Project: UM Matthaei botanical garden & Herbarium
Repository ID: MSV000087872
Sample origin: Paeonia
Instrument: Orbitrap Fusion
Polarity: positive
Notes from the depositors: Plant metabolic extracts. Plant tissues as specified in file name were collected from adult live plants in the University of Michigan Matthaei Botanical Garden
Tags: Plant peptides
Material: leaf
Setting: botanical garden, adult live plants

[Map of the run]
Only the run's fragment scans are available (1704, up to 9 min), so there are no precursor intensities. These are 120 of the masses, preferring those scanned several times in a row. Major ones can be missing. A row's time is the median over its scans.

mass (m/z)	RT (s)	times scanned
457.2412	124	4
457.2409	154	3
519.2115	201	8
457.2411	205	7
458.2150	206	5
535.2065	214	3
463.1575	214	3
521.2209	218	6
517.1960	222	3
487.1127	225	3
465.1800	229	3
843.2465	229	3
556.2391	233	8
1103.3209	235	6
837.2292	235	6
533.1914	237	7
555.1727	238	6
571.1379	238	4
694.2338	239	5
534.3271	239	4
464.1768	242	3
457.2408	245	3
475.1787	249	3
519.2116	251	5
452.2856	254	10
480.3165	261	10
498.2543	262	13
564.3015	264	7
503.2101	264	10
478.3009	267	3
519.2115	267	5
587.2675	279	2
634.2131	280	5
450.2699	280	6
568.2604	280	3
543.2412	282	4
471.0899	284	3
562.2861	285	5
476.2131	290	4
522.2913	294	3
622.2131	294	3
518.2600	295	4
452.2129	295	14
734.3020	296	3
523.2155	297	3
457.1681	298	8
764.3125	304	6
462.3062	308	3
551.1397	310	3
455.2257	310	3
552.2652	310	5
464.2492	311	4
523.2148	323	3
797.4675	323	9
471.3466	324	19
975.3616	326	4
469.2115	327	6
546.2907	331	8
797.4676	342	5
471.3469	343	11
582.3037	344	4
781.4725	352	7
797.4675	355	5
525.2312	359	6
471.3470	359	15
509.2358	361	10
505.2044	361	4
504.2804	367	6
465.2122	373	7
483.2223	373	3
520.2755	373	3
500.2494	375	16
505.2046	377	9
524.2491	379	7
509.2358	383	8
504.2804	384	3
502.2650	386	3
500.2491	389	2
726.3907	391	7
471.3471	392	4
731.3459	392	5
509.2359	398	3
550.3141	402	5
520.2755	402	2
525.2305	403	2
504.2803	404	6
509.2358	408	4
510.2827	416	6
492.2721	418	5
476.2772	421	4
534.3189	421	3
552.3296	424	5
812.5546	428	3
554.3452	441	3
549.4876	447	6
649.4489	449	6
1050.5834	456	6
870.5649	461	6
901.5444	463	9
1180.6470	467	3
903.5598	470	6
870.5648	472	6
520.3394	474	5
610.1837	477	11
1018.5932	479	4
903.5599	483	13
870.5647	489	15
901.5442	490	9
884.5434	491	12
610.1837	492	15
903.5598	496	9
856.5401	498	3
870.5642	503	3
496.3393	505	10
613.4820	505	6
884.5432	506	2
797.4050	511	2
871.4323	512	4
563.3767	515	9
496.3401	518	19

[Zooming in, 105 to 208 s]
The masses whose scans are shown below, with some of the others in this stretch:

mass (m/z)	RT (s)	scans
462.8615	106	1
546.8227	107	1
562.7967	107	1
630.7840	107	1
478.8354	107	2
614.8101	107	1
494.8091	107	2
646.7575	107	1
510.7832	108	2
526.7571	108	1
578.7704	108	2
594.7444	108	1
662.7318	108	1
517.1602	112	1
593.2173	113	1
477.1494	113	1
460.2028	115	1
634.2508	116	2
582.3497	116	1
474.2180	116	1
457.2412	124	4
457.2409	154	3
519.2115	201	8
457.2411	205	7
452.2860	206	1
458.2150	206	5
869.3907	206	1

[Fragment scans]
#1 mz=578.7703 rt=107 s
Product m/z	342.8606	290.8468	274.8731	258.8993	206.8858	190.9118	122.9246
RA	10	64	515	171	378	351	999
Likely inorganic or metal-containing ion.

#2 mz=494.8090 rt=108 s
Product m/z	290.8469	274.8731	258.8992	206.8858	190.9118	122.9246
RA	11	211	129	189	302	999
Likely inorganic or metal-containing ion.

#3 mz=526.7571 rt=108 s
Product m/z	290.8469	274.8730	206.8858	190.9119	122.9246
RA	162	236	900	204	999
Likely inorganic or metal-containing ion.

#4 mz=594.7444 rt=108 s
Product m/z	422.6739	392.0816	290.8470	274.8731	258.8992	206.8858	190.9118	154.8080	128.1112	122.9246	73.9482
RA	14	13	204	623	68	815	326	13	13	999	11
Likely inorganic or metal-containing ion.

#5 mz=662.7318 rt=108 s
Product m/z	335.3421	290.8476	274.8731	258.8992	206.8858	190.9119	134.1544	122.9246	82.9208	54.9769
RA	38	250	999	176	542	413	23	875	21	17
Likely inorganic or metal-containing ion.

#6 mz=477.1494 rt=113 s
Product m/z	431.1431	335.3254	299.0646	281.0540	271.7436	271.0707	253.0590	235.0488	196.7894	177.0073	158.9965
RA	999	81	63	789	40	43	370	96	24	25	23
Tentative formulas, best first: C23H26FN2O6S+, score 0.12.

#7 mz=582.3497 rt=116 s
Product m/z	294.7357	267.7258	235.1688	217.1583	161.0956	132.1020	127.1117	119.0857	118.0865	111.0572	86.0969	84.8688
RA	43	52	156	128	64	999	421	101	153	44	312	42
Small ions: 132.1020 C6H14NO2+, 127.1117 C8H15O+, 119.0857 C9H11+, 118.0865 C5H12NO2+, 86.0969 C5H12N+. Often a marker: 86.0969 (leucine or isoleucine immonium); isomers are possible. Tentative formulas, best first: C38H49NO2P+, score 0.12; C27H52NO12+, score 0.10.

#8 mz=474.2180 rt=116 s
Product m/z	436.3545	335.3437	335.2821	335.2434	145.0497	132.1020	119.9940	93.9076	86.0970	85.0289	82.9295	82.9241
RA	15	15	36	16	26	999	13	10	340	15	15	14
Ion formula probably C18H36NO13+. This ion alone may not settle the call.

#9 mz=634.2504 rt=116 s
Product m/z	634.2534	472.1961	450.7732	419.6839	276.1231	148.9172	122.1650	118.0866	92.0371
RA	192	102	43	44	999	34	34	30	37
Ion formula probably C31H40NO13+. This scan alone may not settle the call.

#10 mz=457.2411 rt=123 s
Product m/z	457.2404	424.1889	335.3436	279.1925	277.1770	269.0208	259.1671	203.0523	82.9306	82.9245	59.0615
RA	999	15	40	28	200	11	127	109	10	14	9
C21H38NaO9+; most likely C21H38O9 as [M+Na]+. No structure assigned.

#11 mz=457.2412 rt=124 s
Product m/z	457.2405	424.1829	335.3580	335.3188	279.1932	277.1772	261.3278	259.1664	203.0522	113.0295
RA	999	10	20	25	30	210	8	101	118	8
C21H38NaO9+; most likely C21H38O9 as [M+Na]+. No structure assigned.

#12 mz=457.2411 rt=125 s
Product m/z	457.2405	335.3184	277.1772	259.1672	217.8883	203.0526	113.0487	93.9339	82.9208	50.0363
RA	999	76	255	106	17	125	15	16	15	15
Assigned product ions: 277.1772 C15H26NaO3+, 259.1672 C15H24NaO2+, 203.0526 C6H12NaO6+. C21H38NaO9+; most likely C21H38O9 as [M+Na]+. No structure assigned.

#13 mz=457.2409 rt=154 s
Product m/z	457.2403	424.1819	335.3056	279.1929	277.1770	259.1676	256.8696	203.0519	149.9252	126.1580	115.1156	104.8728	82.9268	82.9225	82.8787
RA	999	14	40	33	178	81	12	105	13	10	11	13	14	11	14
C21H38NaO9+; most likely C21H38O9 as [M+Na]+. No structure assigned.

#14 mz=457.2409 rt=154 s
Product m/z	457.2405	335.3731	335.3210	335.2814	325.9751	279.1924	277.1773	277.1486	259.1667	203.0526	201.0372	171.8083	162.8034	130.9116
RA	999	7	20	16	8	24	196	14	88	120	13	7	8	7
C21H38NaO9+; most likely C21H38O9 as [M+Na]+. No structure assigned.

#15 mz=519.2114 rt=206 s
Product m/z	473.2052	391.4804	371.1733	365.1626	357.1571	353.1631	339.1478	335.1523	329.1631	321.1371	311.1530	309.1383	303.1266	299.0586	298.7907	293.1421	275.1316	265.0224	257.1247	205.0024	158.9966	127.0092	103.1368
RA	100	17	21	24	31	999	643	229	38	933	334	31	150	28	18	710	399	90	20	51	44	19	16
Mass differences fit C6H12O6 to 339.1478. Tentative formulas, best first: C21H35N4O9S+, score 0.14.

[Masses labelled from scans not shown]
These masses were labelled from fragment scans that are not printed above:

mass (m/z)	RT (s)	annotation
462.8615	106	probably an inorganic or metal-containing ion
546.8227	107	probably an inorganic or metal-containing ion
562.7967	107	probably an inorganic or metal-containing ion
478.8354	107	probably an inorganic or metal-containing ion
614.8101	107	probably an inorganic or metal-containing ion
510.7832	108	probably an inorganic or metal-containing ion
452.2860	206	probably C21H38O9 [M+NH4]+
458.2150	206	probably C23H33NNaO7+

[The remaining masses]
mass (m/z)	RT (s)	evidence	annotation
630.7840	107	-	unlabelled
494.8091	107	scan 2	probably an inorganic or metal-containing ion
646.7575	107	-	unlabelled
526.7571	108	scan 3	probably an inorganic or metal-containing ion
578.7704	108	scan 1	probably an inorganic or metal-containing ion
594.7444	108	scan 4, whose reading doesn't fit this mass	unlabelled
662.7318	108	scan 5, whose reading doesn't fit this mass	unlabelled
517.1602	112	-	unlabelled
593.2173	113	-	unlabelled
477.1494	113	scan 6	unlabelled
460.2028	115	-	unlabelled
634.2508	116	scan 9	tentatively C31H40NO13+
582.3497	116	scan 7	unlabelled
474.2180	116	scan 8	tentatively C18H36NO13+
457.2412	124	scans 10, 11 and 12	probably C21H38O9 [M+Na]+
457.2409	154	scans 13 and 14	probably C21H38O9 [M+Na]+
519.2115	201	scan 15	unlabelled
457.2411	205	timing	probably [M+Na]+ of the molecule that gives 452.2860 (C21H38O9)
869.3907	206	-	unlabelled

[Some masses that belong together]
- At 206 s, 2 masses probably come from one molecule, C21H38O9: 452.2860 [M+NH4]+ and 457.2411 [M+Na]+.